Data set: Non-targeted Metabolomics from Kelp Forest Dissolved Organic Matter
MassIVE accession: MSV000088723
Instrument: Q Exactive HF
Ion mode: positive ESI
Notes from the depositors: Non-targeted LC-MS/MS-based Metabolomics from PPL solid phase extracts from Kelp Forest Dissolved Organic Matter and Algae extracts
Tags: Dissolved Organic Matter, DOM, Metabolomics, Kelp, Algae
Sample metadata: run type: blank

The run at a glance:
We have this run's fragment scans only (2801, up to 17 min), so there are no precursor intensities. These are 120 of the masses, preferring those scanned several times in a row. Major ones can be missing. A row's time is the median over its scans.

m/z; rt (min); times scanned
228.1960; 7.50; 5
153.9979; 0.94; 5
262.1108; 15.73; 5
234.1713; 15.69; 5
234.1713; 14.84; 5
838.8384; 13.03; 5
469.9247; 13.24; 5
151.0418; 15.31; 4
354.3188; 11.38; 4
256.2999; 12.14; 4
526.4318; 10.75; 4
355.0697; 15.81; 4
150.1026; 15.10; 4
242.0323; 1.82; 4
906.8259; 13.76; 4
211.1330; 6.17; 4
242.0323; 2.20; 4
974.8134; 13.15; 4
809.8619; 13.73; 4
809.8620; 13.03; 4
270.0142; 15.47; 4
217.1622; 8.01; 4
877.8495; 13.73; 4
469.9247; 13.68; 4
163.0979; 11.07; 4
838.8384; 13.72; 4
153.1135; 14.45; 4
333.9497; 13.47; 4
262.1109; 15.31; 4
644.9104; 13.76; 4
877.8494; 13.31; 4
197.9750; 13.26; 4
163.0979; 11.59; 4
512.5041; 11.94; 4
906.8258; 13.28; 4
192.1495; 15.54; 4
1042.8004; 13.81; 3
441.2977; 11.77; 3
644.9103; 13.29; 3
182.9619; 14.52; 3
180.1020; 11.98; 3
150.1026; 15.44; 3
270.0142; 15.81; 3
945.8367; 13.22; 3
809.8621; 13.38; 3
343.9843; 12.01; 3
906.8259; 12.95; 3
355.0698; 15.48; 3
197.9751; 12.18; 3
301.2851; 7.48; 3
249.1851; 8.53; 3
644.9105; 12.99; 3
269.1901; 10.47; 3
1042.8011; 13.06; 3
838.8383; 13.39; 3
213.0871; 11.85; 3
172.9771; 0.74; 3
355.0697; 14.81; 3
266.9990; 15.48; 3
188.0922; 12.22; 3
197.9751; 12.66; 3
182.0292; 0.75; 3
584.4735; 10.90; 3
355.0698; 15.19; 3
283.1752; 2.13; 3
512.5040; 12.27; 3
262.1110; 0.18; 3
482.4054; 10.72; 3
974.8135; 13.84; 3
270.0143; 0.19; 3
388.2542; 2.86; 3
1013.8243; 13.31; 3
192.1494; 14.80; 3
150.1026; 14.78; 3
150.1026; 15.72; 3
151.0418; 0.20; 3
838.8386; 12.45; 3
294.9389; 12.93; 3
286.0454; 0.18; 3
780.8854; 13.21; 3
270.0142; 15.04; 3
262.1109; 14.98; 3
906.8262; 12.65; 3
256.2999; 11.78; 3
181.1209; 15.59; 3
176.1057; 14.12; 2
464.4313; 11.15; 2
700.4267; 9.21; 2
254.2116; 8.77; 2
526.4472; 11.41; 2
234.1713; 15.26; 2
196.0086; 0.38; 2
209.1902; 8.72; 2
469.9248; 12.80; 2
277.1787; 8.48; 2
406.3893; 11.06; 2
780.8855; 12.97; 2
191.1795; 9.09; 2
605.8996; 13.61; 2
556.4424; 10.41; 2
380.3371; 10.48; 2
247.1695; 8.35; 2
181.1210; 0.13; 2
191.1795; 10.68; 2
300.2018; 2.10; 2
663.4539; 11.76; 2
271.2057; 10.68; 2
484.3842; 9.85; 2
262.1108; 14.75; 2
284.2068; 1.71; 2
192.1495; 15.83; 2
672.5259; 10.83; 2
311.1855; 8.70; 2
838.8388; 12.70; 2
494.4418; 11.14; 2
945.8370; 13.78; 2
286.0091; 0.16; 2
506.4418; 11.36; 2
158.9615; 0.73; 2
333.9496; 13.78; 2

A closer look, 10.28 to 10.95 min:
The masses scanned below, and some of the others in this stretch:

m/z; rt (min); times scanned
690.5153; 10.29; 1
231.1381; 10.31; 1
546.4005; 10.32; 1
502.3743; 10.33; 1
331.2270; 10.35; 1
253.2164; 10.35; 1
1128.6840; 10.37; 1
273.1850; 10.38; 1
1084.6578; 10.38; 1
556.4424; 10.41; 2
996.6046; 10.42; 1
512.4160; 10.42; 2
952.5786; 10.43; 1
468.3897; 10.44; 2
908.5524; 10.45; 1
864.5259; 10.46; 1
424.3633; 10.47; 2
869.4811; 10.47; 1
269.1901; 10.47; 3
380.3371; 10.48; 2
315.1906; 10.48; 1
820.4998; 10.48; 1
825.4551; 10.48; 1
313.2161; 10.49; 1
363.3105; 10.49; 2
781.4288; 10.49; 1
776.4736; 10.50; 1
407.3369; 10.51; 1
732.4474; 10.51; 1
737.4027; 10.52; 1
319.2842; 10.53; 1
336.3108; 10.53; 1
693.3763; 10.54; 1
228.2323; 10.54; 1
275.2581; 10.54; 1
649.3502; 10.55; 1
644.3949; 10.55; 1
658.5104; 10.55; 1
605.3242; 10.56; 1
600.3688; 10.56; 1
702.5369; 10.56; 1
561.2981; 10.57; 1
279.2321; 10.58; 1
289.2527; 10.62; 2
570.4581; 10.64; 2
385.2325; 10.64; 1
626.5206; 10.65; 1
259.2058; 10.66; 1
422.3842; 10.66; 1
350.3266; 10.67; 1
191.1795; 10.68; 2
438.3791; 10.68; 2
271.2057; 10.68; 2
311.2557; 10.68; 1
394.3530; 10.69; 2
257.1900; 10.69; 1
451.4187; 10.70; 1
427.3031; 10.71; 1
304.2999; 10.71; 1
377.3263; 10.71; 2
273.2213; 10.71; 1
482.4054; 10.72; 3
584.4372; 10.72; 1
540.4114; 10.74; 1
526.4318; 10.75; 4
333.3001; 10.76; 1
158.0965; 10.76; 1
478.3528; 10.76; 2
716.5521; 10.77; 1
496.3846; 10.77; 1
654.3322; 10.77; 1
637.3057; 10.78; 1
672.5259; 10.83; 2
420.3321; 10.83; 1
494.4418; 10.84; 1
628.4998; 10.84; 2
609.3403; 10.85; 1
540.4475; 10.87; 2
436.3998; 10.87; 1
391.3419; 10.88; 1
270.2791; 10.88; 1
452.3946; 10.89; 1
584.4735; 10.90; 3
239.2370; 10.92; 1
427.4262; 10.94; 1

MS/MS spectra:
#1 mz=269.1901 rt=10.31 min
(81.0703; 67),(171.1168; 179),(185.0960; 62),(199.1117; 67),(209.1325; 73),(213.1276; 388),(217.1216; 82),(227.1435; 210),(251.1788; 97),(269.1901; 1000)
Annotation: Composition C19H25O+; not identified further. Estimated probability 1.00.
Peak formulas, by exact mass: m/z 81.0703 C6H9+; m/z 171.1168 C13H15+ loss of C6H10O; m/z 185.0960 C13H13O+ loss of C6H12; m/z 199.1117 C14H15O+ loss of C5H10; m/z 209.1325 C16H17+ loss of C3H8O; m/z 213.1276 C15H17O+ loss of C4H8; m/z 227.1435 C16H19O+ loss of C3H6; m/z 269.1901 C19H25O+ (precursor)

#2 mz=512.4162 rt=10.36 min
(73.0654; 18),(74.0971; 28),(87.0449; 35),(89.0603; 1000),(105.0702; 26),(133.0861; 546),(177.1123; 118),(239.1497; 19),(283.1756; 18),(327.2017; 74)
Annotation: Ion C26H58NO8+, likely [M+NH4]+ of C26H54O8; structure open. Estimated probability 0.96. Class: Organooxygen compounds.
Peak formulas, by exact mass: m/z 89.0603 C4H9O2+; m/z 133.0861 C6H13O3+; m/z 177.1123 C8H17O4+; m/z 327.2017 C14H31O8+

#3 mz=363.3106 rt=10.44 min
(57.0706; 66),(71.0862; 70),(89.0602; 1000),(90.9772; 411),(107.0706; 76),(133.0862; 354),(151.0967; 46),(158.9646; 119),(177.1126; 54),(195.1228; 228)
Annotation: Ion C20H43O5+, likely [M+H]+ of C20H42O5; structure open. Estimated probability 0.98. Class: Organooxygen compounds.
Peak formulas, by exact mass: m/z 57.0706 C4H9+; m/z 71.0862 C5H11+; m/z 107.0706 C4H11O3+; m/z 151.0967 C6H15O4+; m/z 195.1228 C8H19O5+

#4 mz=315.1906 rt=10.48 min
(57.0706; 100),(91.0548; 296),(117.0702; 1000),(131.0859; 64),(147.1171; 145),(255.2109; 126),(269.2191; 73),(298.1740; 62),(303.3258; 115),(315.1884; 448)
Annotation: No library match. Formula: undetermined. By mass alone: 147.1171 C11H15+, 131.0859 C10H11+, 117.0702 C9H9+, 91.0548 C7H7+.

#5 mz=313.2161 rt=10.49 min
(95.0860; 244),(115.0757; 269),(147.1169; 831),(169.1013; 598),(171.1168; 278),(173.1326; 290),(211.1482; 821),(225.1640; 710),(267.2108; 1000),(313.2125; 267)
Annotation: Composition C21H29O2+; not identified further. Estimated probability 1.00. Class: Prenol lipids.
Peak formulas, by exact mass: m/z 95.0860 C7H11+; m/z 115.0757 C6H11O2+; m/z 147.1169 C11H15+; m/z 169.1013 C13H13+; m/z 171.1168 C13H15+; m/z 173.1326 C13H17+; m/z 211.1482 C16H19+; m/z 225.1640 C17H21+ loss of C4H8O2; m/z 267.2108 C20H27+ loss of CH2O2

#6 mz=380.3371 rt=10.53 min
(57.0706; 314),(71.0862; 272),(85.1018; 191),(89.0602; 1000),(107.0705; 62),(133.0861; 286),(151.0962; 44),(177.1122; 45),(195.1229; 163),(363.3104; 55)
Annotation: Appears at about the same time as scan 3, and the two masses fit one molecule, C20H42O5, as [M+H]+ there and [M+NH4]+ here. Likely 3,6,9,12-Tetraoxatetracosan-1-ol, CCCCCCCCCCCCOCCOCCOCCOCCO or a close isomer (C20H42O5, [M+NH4]+). Estimated probability 0.81. Class: Organooxygen compounds.
Peak formulas, by exact mass: m/z 57.0706 C4H9+; m/z 71.0862 C5H11+; m/z 85.1018 C6H13+; m/z 107.0705 C4H11O3+; m/z 151.0962 C6H15O4+; m/z 195.1229 C8H19O5+; m/z 363.3104 C20H43O5+ loss of NH3

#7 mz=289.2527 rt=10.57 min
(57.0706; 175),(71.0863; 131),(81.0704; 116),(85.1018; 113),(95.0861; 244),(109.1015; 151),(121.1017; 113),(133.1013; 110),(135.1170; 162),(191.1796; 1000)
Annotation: Composition C20H33O+; not identified further. Estimated probability 1.00.
Peak formulas, by exact mass: m/z 57.0706 C4H9+; m/z 71.0863 C5H11+; m/z 81.0704 C6H9+; m/z 85.1018 C6H13+; m/z 95.0861 C7H11+; m/z 109.1015 C8H13+; m/z 121.1017 C9H13+; m/z 133.1013 C10H13+; m/z 135.1170 C10H15+; m/z 191.1796 C14H23+ loss of C6H10O

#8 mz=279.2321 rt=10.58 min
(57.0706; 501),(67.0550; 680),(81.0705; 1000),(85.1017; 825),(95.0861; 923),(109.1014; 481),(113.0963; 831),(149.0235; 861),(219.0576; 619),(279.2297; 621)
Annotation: A weak lead: FA 18:2;O, C18H32O3, [M+H-H2O]+. Estimated probability 0.53.
Peak formulas, by exact mass: m/z 57.0706 C4H9+; m/z 67.0550 C5H7+; m/z 81.0705 C6H9+; m/z 85.1017 C6H13+; m/z 95.0861 C7H11+; m/z 109.1014 C8H13+; m/z 113.0963 C7H13O+; m/z 279.2297 C18H31O2+ (precursor)

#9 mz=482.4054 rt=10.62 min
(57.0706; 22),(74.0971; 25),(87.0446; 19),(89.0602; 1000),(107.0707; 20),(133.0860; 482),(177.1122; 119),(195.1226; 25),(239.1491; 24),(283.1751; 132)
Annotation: Ion C25H56NO7+, likely [M+NH4]+ of C25H52O7; structure open. Estimated probability 0.89. Class: Organooxygen compounds.
Possible structures for C25H52O7 [M+NH4]+ (probability): CCCCCCCCCCCCCOCCOCCOCCOCCOCCOCCO, p=0.27; CCCCCCCCCCCC(C)OCCOCCOCCOCCOCCOCCO (in silico), p=0.08; not listed, p=0.65
Peak formulas, by exact mass: m/z 283.1751 C12H27O7+

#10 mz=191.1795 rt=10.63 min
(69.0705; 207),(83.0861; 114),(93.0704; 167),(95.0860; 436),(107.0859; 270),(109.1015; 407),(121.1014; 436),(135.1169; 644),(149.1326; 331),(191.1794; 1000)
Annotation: Composition C14H23+; not identified further. Estimated probability 1.00.
Peak formulas, by exact mass: m/z 69.0705 C5H9+; m/z 83.0861 C6H11+; m/z 93.0704 C7H9+ loss of C7H14; m/z 95.0860 C7H11+ loss of C7H12; m/z 107.0859 C8H11+ loss of C6H12; m/z 109.1015 C8H13+ loss of C6H10; m/z 121.1014 C9H13+ loss of C5H10; m/z 135.1169 C10H15+ loss of C4H8; m/z 149.1326 C11H17+ loss of C3H6; m/z 191.1794 C14H23+ (precursor)

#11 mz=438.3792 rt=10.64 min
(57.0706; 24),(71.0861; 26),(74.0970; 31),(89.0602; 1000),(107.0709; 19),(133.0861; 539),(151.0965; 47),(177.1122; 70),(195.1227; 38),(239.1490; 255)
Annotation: Ion C23H52NO6+, likely [M+NH4]+ of C23H48O6; structure open. Estimated probability 0.89. Class: Organooxygen compounds.
Possible structures for C23H48O6 [M+NH4]+ (probability): 2-[2-[2-[2-(2-tridecoxyethoxy)ethoxy]ethoxy]ethoxy]ethanol, CCCCCCCCCCCCCOCCOCCOCCOCCOCCO, p=0.20; CCCCCCCCCCCC(C)OCCOCCOCCOCCOCCO (in silico), p=0.11; not listed, p=0.69
Peak formulas, by exact mass: m/z 151.0965 C6H15O4+; m/z 239.1490 C10H23O6+

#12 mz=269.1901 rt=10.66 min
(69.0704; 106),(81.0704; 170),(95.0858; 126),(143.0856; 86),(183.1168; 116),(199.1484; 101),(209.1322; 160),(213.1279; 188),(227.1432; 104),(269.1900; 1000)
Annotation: Composition C19H25O+; not identified further. Estimated probability 1.00.
Peak formulas, by exact mass: m/z 69.0704 C5H9+; m/z 81.0704 C6H9+; m/z 95.0858 C7H11+; m/z 143.0856 C11H11+; m/z 183.1168 C14H15+ loss of C5H10O; m/z 199.1484 C15H19+ loss of C4H6O; m/z 209.1322 C16H17+ loss of C3H8O; m/z 213.1279 C15H17O+ loss of C4H8; m/z 227.1432 C16H19O+ loss of C3H6; m/z 269.1900 C19H25O+ (precursor)

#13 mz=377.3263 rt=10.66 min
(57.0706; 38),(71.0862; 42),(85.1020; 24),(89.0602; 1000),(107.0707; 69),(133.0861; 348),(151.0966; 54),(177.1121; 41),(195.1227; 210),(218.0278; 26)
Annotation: [M+H]+ of C21H44O5; a weak lead is 2-[2-[2-(2-tridecoxyethoxy)ethoxy]ethoxy]ethanol, CCCCCCCCCCCCCOCCOCCOCCOCCO or something close to it. Estimated probability 0.58. Class: Organooxygen compounds.
Peak formulas, by exact mass: m/z 71.0862 C5H11+; m/z 107.0707 C4H11O3+; m/z 151.0966 C6H15O4+; m/z 195.1227 C8H19O5+

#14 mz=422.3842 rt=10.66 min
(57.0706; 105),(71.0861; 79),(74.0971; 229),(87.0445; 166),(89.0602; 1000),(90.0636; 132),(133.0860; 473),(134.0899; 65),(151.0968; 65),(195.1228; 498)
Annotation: Ion formula probably C23H52NO5+. Estimated probability 0.80. Class: Organooxygen compounds.
Peak formulas, by exact mass: m/z 57.0706 C4H9+; m/z 71.0861 C5H11+; m/z 87.0445 C4H7O2+; m/z 151.0968 C6H15O4+; m/z 195.1228 C8H19O5+

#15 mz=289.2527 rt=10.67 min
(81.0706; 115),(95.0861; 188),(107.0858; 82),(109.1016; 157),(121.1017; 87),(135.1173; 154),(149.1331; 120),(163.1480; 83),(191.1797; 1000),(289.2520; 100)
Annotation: Composition C20H33O+; not identified further. Estimated probability 1.00.
Peak formulas, by exact mass: m/z 81.0706 C6H9+; m/z 95.0861 C7H11+; m/z 107.0858 C8H11+; m/z 109.1016 C8H13+; m/z 121.1017 C9H13+; m/z 135.1173 C10H15+; m/z 149.1331 C11H17+; m/z 163.1480 C12H19+; m/z 191.1797 C14H23+ loss of C6H10O; m/z 289.2520 C20H33O+ (precursor)

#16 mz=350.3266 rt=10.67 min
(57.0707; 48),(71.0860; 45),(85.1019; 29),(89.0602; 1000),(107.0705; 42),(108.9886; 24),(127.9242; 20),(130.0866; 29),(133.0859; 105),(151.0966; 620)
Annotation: [M+NH4]+ of C19H40O4; a weak lead is 2-[2-(2-tridecoxyethoxy)ethoxy]ethanol, CCCCCCCCCCCCCOCCOCCOCCO or something close to it. Estimated probability 0.57. Class: Organooxygen compounds.
Peak formulas, by exact mass: m/z 57.0707 C4H9+; m/z 71.0860 C5H11+; m/z 107.0705 C4H11O3+; m/z 151.0966 C6H15O4+

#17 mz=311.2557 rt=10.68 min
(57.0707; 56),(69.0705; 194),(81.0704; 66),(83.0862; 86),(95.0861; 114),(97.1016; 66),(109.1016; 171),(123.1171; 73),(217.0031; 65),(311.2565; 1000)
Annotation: Ion C17H36NaO3+, likely [M+Na]+ of C17H36O3; structure open. Another ion of the same compound would help confirm this. Estimated probability 0.80.
Peak formulas, by exact mass: m/z 57.0707 C4H9+; m/z 69.0705 C5H9+; m/z 81.0704 C6H9+; m/z 83.0862 C6H11+; m/z 95.0861 C7H11+; m/z 97.1016 C7H13+; m/z 109.1016 C8H13+; m/z 123.1171 C9H15+; m/z 311.2565 C17H36NaO3+ (precursor)

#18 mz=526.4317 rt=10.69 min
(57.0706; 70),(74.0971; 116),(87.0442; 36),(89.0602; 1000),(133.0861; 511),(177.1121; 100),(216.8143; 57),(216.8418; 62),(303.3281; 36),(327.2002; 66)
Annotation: Ion C27H60NO8+, likely [M+NH4]+ of C27H56O8; structure open. Estimated probability 0.95. Class: Organooxygen compounds.
Possible structures for C27H56O8 [M+NH4]+ (probability): CCCCCCCCCCCCCOCCOCCOCCOCCOCCOCCOCCO, p=0.19; CCCCCCCCCCCC(C)OCCOCCOCCOCCOCCOCCOCCO (in silico), p=0.10; not listed, p=0.71
Peak formulas, by exact mass: m/z 57.0706 C4H9+

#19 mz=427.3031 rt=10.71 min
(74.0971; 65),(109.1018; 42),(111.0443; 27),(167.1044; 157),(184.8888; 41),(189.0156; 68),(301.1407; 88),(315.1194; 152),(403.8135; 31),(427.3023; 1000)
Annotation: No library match. Formula: undetermined. By mass alone: 111.0443 C6H7O2+, 109.1018 C8H13+, 74.0971 C4H12N+.

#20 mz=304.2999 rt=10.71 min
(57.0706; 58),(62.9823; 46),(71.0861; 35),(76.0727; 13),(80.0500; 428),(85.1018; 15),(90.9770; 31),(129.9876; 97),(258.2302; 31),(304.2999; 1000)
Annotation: Likely Cetylpyridinium, CCCCCCCCCCCCCCCC[n+]1ccccc1 or a close isomer (C21H38N, [M]+). Estimated probability 0.81. Class: Pyridines and derivatives.
Possible structures for C21H38N [M]+ (probability): Cetylpyridinium, CCCCCCCCCCCCCCCC[n+]1ccccc1, p=0.46; not listed, p=0.54
Peak formulas, by exact mass: m/z 57.0706 C4H9+; m/z 71.0861 C5H11+; m/z 80.0500 C5H6N+; m/z 304.2999 C21H38N+ (precursor)

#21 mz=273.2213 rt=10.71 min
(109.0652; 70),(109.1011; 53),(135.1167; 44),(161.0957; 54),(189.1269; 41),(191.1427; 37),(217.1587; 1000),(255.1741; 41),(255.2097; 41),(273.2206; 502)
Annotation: Ion C19H29O+, likely [M+H]+ of C19H28O; structure open. Estimated probability 0.72.
Possible structures for C19H28O [M+H]+ (probability): CC(C)=CC1CC(C)C2CCC(C)C3=C2C1C(C)C3=O (in silico), p=0.13; not listed, p=0.87
Peak formulas, by exact mass: m/z 109.0652 C7H9O+; m/z 109.1011 C8H13+; m/z 135.1167 C10H15+; m/z 161.0957 C11H13O+; m/z 217.1587 C15H21O+ loss of C4H8; m/z 273.2206 C19H29O+ (precursor)

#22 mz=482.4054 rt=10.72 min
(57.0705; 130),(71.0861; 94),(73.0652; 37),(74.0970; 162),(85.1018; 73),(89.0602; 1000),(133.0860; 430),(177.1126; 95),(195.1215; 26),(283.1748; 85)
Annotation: Ion C25H56NO7+, likely [M+NH4]+ of C25H52O7; structure open. Estimated probability 0.93. Class: Organooxygen compounds.
Possible structures for C25H52O7 [M+NH4]+ (probability): CCCCCCCCCCCCCOCCOCCOCCOCCOCCOCCO, p=0.21; CCCCCCCCCCCC(C)OCCOCCOCCOCCOCCOCCO (in silico), p=0.12; CC(C)CCCCCCCCCCOCCOCCOCCOCCOCCOCCO, p=0.03; not listed, p=0.64
Peak formulas, by exact mass: m/z 57.0705 C4H9+; m/z 71.0861 C5H11+; m/z 85.1018 C6H13+

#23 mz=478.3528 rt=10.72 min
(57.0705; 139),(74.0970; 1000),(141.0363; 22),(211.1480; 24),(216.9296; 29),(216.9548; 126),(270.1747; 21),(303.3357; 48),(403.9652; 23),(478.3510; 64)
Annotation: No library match. Ranked ion formulas (unconfirmed): C28H48NO5+, score 0.80. The first would be C28H47NO5 as [M+H]+. Under C28H48NO5+: peaks explained: 74.0970 C4H12N+, 57.0705 C4H9+.

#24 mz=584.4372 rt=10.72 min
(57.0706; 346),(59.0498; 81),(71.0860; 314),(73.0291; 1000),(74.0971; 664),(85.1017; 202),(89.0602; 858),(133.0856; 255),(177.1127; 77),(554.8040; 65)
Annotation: Composition C29H62NO10+; not identified further. Estimated probability 0.97.
Peak formulas, by exact mass: m/z 57.0706 C4H9+; m/z 59.0498 C3H7O+; m/z 71.0860 C5H11+; m/z 73.0291 C3H5O2+; m/z 85.1017 C6H13+; m/z 89.0602 C4H9O2+; m/z 133.0856 C6H13O3+; m/z 177.1127 C8H17O4+

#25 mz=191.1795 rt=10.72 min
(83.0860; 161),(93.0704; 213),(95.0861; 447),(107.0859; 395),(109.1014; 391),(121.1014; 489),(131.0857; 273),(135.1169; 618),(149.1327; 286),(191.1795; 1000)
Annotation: Composition C14H23+; not identified further. Estimated probability 1.00.
Peak formulas, by exact mass: m/z 83.0860 C6H11+; m/z 93.0704 C7H9+ loss of C7H14; m/z 95.0861 C7H11+ loss of C7H12; m/z 107.0859 C8H11+ loss of C6H12; m/z 109.1014 C8H13+ loss of C6H10; m/z 121.1014 C9H13+ loss of C5H10; m/z 135.1169 C10H15+ loss of C4H8; m/z 149.1327 C11H17+ loss of C3H6; m/z 191.1795 C14H23+ (precursor)

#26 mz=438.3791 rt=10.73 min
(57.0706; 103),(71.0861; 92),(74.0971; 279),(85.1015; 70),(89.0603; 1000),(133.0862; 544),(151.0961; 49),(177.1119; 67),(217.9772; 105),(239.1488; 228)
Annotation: Composition C23H52NO6+; not identified further. Estimated probability 0.97. Class: Organooxygen compounds.
Peak formulas, by exact mass: m/z 57.0706 C4H9+; m/z 71.0861 C5H11+; m/z 85.1015 C6H13+; m/z 151.0961 C6H15O4+; m/z 239.1488 C10H23O6+

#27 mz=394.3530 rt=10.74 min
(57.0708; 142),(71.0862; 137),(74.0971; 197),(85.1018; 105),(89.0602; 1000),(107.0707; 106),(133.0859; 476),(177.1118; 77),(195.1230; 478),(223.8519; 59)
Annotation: Appears at about the same time as scan 13, and the two masses fit one molecule, C21H44O5, as [M+H]+ there and [M+NH4]+ here. The ion is then C21H48NO5+.
Possible structures for C21H44O5 [M+NH4]+ (probability): 2-[2-[2-(2-tridecoxyethoxy)ethoxy]ethoxy]ethanol, CCCCCCCCCCCCCOCCOCCOCCOCCO, p=0.13; 2-[2-[2-(2-tridecan-7-yloxyethoxy)ethoxy]ethoxy]ethanol, CCCCCCC(CCCCCC)OCCOCCOCCOCCO, p=0.06; CCCCCCCCCCCC(C)OCCOCCOCCOCCO (in silico), p=0.04; not listed, p=0.77
Peak formulas, by exact mass: m/z 57.0708 C4H9+; m/z 71.0862 C5H11+; m/z 85.1018 C6H13+; m/z 107.0707 C4H11O3+; m/z 195.1230 C8H19O5+

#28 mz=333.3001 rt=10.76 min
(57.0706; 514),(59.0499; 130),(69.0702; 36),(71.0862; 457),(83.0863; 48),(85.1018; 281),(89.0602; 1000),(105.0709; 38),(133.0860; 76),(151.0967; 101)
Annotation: Elutes with scan 16, and together they fit one molecule, C19H40O4, as [M+NH4]+ there and [M+H]+ here. [M+H]+ of C19H40O4; a weak lead is 2-[2-(2-tridecoxyethoxy)ethoxy]ethanol, CCCCCCCCCCCCCOCCOCCOCCO or something close to it. Estimated probability 0.64. Class: Organooxygen compounds.
Peak formulas, by exact mass: m/z 57.0706 C4H9+; m/z 59.0499 C3H7O+; m/z 71.0862 C5H11+; m/z 83.0863 C6H11+; m/z 85.1018 C6H13+; m/z 151.0967 C6H15O4+

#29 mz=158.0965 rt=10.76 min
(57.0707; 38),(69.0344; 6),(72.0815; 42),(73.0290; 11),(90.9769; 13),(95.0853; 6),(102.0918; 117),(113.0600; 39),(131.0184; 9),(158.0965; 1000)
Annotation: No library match. Formula: undetermined.

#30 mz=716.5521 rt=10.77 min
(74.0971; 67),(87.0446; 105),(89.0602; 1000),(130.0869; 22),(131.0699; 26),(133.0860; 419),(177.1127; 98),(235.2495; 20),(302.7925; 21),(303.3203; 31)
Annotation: Ion C36H78NO12+, likely [M+NH4]+ of C36H74O12; structure open. Estimated probability 0.75. Class: Organooxygen compounds.
Possible structures for C36H74O12 [M+NH4]+ (probability): CCCCCCCCCCCCCCOCCOCCOCCOCCOCCOCCOCCOCCOCCOCCOCCO, p=0.46; not listed, p=0.54
Peak formulas, by exact mass: m/z 87.0446 C4H7O2+; m/z 89.0602 C4H9O2+; m/z 133.0860 C6H13O3+; m/z 177.1127 C8H17O4+

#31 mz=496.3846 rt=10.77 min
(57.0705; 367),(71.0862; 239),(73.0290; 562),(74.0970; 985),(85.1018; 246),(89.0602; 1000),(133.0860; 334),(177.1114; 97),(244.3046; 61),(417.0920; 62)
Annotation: Ion formula probably C25H54NO8+. This spectrum alone may not be enough to confirm it. Estimated probability 0.75.
Peak formulas, by exact mass: m/z 57.0705 C4H9+; m/z 71.0862 C5H11+; m/z 73.0290 C3H5O2+; m/z 85.1018 C6H13+; m/z 89.0602 C4H9O2+; m/z 133.0860 C6H13O3+

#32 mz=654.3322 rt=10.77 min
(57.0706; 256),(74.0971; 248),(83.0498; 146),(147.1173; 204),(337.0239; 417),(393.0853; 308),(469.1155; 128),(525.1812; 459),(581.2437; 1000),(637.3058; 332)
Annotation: Ion formula probably C33H54NO8P2+. Estimated probability 0.77. Class: Organic phosphoric acids and derivatives.
Peak formulas, by exact mass: m/z 57.0706 C4H9+; m/z 83.0498 C5H7O+; m/z 147.1173 C11H15+; m/z 337.0239 C11H15O8P2+; m/z 525.1812 C25H35O8P2+; m/z 581.2437 C29H43O8P2+ loss of C4H11N; m/z 637.3058 C33H51O8P2+ loss of NH3

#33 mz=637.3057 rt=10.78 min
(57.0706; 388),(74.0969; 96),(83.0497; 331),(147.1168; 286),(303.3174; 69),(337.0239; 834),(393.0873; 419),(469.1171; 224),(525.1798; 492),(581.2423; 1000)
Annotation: Ion formula probably C33H51O8P2+. Estimated probability 0.77. Class: Organic phosphoric acids and derivatives.
Peak formulas, by exact mass: m/z 57.0706 C4H9+; m/z 83.0497 C5H7O+; m/z 147.1168 C11H15+; m/z 337.0239 C11H15O8P2+; m/z 393.0873 C15H23O8P2+

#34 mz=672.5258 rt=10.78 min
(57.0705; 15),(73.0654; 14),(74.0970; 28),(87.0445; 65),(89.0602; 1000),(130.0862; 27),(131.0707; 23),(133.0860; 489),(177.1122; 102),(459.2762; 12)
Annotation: Likely CCCCCCCCCCCCCCOCCOCCOCCOCCOCCOCCOCCOCCOCCOCCO or a close isomer (C34H70O11, [M+NH4]+). Estimated probability 0.74. Class: Organooxygen compounds.
Peak formulas, by exact mass: m/z 87.0445 C4H7O2+; m/z 89.0602 C4H9O2+; m/z 133.0860 C6H13O3+; m/z 177.1122 C8H17O4+

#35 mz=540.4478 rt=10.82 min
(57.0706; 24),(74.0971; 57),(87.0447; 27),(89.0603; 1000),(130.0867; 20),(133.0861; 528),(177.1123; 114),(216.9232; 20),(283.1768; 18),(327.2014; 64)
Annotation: [M+NH4]+ of C28H58O8; a weak lead is CCCCCCCCCCCCCCOCCOCCOCCOCCOCCOCCOCCO or something close to it. Estimated probability 0.60. Class: Organooxygen compounds.
Peak formulas, by exact mass: m/z 327.2014 C14H31O8+

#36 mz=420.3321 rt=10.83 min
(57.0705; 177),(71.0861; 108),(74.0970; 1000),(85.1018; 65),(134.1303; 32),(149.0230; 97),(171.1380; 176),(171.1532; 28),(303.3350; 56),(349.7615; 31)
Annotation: Composition C22H46NO6+; not identified further. Estimated probability 0.99.
Peak formulas, by exact mass: m/z 57.0705 C4H9+; m/z 71.0861 C5H11+; m/z 85.1018 C6H13+; m/z 171.1380 C10H19O2+

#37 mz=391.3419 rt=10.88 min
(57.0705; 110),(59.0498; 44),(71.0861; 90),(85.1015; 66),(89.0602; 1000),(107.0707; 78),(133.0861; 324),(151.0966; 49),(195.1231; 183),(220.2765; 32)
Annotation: Likely 2-[2-[2-(2-tetradecoxyethoxy)ethoxy]ethoxy]ethanol, CCCCCCCCCCCCCCOCCOCCOCCOCCO or a close isomer (C22H46O5, [M+H]+). Estimated probability 0.71. Class: Organooxygen compounds.
Peak formulas, by exact mass: m/z 57.0705 C4H9+; m/z 59.0498 C3H7O+; m/z 71.0861 C5H11+; m/z 85.1015 C6H13+; m/z 107.0707 C4H11O3+; m/z 151.0966 C6H15O4+; m/z 195.1231 C8H19O5+

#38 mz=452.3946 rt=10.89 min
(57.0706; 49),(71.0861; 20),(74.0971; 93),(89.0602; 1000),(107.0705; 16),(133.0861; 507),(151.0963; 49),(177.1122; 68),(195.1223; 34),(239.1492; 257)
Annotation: Likely CCCCCCCCCCCCCCOCCOCCOCCOCCOCCO or a close isomer (C24H50O6, [M+NH4]+). Estimated probability 0.74. Class: Organooxygen compounds.
Peak formulas, by exact mass: m/z 57.0706 C4H9+; m/z 151.0963 C6H15O4+; m/z 239.1492 C10H23O6+

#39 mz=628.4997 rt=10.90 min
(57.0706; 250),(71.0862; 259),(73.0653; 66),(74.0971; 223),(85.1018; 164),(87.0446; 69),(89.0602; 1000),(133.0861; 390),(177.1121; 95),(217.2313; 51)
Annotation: Composition C32H70NO10+; not identified further. Estimated probability 0.99. Class: Organooxygen compounds.
Peak formulas, by exact mass: m/z 57.0706 C4H9+; m/z 71.0862 C5H11+; m/z 73.0653 C4H9O+; m/z 85.1018 C6H13+; m/z 87.0446 C4H7O2+; m/z 89.0602 C4H9O2+; m/z 133.0861 C6H13O3+; m/z 177.1121 C8H17O4+

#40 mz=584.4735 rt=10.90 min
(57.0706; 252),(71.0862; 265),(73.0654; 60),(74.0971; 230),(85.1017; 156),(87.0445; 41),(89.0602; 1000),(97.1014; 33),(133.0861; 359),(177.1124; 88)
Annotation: Composition C30H66NO9+; not identified further. Estimated probability 1.00. Class: Organooxygen compounds.
Peak formulas, by exact mass: m/z 57.0706 C4H9+; m/z 71.0862 C5H11+; m/z 73.0654 C4H9O+; m/z 85.1017 C6H13+; m/z 87.0445 C4H7O2+; m/z 89.0602 C4H9O2+; m/z 133.0861 C6H13O3+; m/z 177.1124 C8H17O4+

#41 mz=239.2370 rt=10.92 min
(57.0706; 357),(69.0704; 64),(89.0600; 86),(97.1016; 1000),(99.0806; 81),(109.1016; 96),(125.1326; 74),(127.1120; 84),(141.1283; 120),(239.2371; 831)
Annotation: Composition C16H31O+; not identified further. Estimated probability 0.99.
Peak formulas, by exact mass: m/z 57.0706 C4H9+; m/z 69.0704 C5H9+; m/z 97.1016 C7H13+; m/z 99.0806 C6H11O+; m/z 109.1016 C8H13+; m/z 125.1326 C9H17+; m/z 127.1120 C8H15O+; m/z 141.1283 C9H17O+ loss of C7H14; m/z 239.2371 C16H31O+ (precursor)

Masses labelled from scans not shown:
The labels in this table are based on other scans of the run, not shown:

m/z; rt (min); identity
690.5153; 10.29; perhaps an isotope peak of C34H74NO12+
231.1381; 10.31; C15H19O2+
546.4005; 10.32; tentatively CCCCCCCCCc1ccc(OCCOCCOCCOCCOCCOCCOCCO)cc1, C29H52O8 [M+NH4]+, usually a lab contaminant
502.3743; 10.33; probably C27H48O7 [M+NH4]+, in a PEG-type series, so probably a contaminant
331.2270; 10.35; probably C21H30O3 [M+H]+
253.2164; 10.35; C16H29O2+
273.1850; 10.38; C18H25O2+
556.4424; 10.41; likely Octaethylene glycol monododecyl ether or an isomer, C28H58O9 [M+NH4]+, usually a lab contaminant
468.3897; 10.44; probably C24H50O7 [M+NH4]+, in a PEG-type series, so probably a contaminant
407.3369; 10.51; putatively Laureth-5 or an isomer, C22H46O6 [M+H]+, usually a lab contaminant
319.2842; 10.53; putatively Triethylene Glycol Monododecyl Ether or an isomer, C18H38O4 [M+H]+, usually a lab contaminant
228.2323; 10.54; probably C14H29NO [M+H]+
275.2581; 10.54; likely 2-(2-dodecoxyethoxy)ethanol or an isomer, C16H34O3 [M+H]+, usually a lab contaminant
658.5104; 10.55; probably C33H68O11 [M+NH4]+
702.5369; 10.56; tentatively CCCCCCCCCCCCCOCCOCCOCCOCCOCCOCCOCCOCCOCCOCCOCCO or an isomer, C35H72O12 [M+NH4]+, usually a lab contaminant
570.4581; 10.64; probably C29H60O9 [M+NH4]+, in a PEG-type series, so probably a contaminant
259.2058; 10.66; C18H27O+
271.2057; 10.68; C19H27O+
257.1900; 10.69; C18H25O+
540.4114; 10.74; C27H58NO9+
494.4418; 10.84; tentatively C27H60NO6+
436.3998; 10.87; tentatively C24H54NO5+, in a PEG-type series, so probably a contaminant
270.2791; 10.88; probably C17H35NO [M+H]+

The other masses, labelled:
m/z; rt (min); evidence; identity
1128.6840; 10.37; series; probably an ethoxylated polymer, one of a series 44.026 Da apart in neutral mass
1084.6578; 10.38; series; probably an ethoxylated polymer, one of a series 44.026 Da apart in neutral mass
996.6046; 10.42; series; probably an ethoxylated polymer, one of a series 44.026 Da apart in neutral mass
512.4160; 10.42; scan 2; probably C26H54O8 [M+NH4]+, in a PEG-type series, so probably a contaminant
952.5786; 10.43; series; probably an ethoxylated polymer, one of a series 44.026 Da apart in neutral mass
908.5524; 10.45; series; probably an ethoxylated polymer, one of a series 44.026 Da apart in neutral mass
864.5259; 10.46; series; probably an ethoxylated polymer, one of a series 44.026 Da apart in neutral mass
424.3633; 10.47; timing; probably [M+NH4]+ of the molecule that gives 407.3369 (putatively Laureth-5 or an isomer), usually a lab contaminant
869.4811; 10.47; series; probably an ethoxylated polymer, one of a series 44.026 Da apart in neutral mass
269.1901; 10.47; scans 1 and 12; C19H25O+
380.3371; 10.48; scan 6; likely 3,6,9,12-Tetraoxatetracosan-1-ol or an isomer, C20H42O5 [M+NH4]+, usually a lab contaminant
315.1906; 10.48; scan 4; not assigned
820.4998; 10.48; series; probably an ethoxylated polymer, one of a series 44.026 Da apart in neutral mass
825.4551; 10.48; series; probably an ethoxylated polymer, one of a series 44.026 Da apart in neutral mass
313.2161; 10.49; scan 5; C21H29O2+
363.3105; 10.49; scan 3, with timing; probably [M+H]+ of the molecule that gives 380.3371 (likely 3,6,9,12-Tetraoxatetracosan-1-ol or an isomer), usually a lab contaminant
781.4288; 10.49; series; probably an ethoxylated polymer, one of a series 44.026 Da apart in neutral mass
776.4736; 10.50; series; probably an ethoxylated polymer, one of a series 44.026 Da apart in neutral mass
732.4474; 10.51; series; probably an ethoxylated polymer, one of a series 44.026 Da apart in neutral mass
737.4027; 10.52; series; probably an ethoxylated polymer, one of a series 44.026 Da apart in neutral mass
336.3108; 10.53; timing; probably [M+NH4]+ of the molecule that gives 319.2842 (putatively Triethylene Glycol Monododecyl Ether or an isomer), usually a lab contaminant
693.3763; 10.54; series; probably an ethoxylated polymer, one of a series 44.026 Da apart in neutral mass
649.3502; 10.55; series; probably an ethoxylated polymer, one of a series 44.026 Da apart in neutral mass
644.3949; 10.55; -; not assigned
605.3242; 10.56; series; probably an ethoxylated polymer, one of a series 44.026 Da apart in neutral mass
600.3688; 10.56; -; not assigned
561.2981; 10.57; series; probably an ethoxylated polymer, one of a series 44.026 Da apart in neutral mass
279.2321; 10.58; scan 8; tentatively FA 18:2;O, C18H32O3 [M+H-H2O]+
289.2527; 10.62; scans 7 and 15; C20H33O+
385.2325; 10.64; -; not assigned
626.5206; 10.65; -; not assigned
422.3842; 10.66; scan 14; tentatively C23H52NO5+
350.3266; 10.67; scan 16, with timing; probably [M+NH4]+ of the molecule that gives 333.3001 (tentatively 2-[2-(2-tridecoxyethoxy)ethoxy]ethanol or an isomer), usually a lab contaminant
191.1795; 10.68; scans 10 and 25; C14H23+
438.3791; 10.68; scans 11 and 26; probably C23H48O6 [M+NH4]+, in a PEG-type series, so probably a contaminant
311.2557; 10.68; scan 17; probably C17H36O3 [M+Na]+
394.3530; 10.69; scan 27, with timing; probably [M+NH4]+ of the molecule that gives 377.3263 (C21H44O5), usually a lab contaminant
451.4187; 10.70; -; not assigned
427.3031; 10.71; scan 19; not assigned
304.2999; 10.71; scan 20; likely Cetylpyridinium or an isomer, C21H38N [M]+, usually a lab contaminant
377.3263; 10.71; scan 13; tentatively 2-[2-[2-(2-tridecoxyethoxy)ethoxy]ethoxy]ethanol or an isomer, C21H44O5 [M+H]+, usually a lab contaminant
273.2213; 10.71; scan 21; probably C19H28O [M+H]+
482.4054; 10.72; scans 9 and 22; probably C25H52O7 [M+NH4]+, in a PEG-type series, so probably a contaminant
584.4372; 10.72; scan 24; C29H62NO10+
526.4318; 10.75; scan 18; probably C27H56O8 [M+NH4]+, in a PEG-type series, so probably a contaminant
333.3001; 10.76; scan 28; tentatively 2-[2-(2-tridecoxyethoxy)ethoxy]ethanol or an isomer, C19H40O4 [M+H]+, usually a lab contaminant
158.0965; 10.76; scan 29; not assigned
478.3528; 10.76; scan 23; not assigned
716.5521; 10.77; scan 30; probably C36H74O12 [M+NH4]+, in a PEG-type series, so probably a contaminant
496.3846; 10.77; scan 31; tentatively C25H54NO8+
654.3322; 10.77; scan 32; tentatively C33H54NO8P2+
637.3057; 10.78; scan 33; tentatively C33H51O8P2+
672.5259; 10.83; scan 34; likely CCCCCCCCCCCCCCOCCOCCOCCOCCOCCOCCOCCOCCOCCOCCO or an isomer, C34H70O11 [M+NH4]+, usually a lab contaminant
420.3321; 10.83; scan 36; C22H46NO6+
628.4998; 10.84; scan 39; C32H70NO10+, in a PEG-type series, so probably a contaminant
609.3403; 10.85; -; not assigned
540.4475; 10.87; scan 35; tentatively CCCCCCCCCCCCCCOCCOCCOCCOCCOCCOCCOCCO or an isomer, C28H58O8 [M+NH4]+, usually a lab contaminant
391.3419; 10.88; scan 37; likely 2-[2-[2-(2-tetradecoxyethoxy)ethoxy]ethoxy]ethanol or an isomer, C22H46O5 [M+H]+, usually a lab contaminant
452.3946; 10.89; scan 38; likely CCCCCCCCCCCCCCOCCOCCOCCOCCOCCO or an isomer, C24H50O6 [M+NH4]+, usually a lab contaminant
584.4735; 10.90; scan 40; C30H66NO9+, in a PEG-type series, so probably a contaminant
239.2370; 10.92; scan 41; C16H31O+
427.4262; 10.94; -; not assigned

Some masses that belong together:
- At 10.48 min, 2 masses probably come from one molecule, likely 3,6,9,12-Tetraoxatetracosan-1-ol or an isomer (C20H42O5), usually a lab contaminant: 380.3371 [M+NH4]+ and 363.3105 [M+H]+.
- At 10.51 min, 2 masses probably come from one molecule, putatively Laureth-5 or an isomer (C22H46O6), usually a lab contaminant: 407.3369 [M+H]+ and 424.3633 [M+NH4]+.
- At 10.53 min, 2 masses probably come from one molecule, putatively Triethylene Glycol Monododecyl Ether or an isomer (C18H38O4), usually a lab contaminant: 319.2842 [M+H]+ and 336.3108 [M+NH4]+.
- At 10.71 min, 2 masses probably come from one molecule, tentatively 2-[2-[2-(2-tridecoxyethoxy)ethoxy]ethoxy]ethanol or an isomer (C21H44O5), usually a lab contaminant: 377.3263 [M+H]+ and 394.3530 [M+NH4]+.
- At 10.76 min, 2 masses probably come from one molecule, tentatively 2-[2-(2-tridecoxyethoxy)ethoxy]ethanol or an isomer (C19H40O4), usually a lab contaminant: 333.3001 [M+H]+ and 350.3266 [M+NH4]+.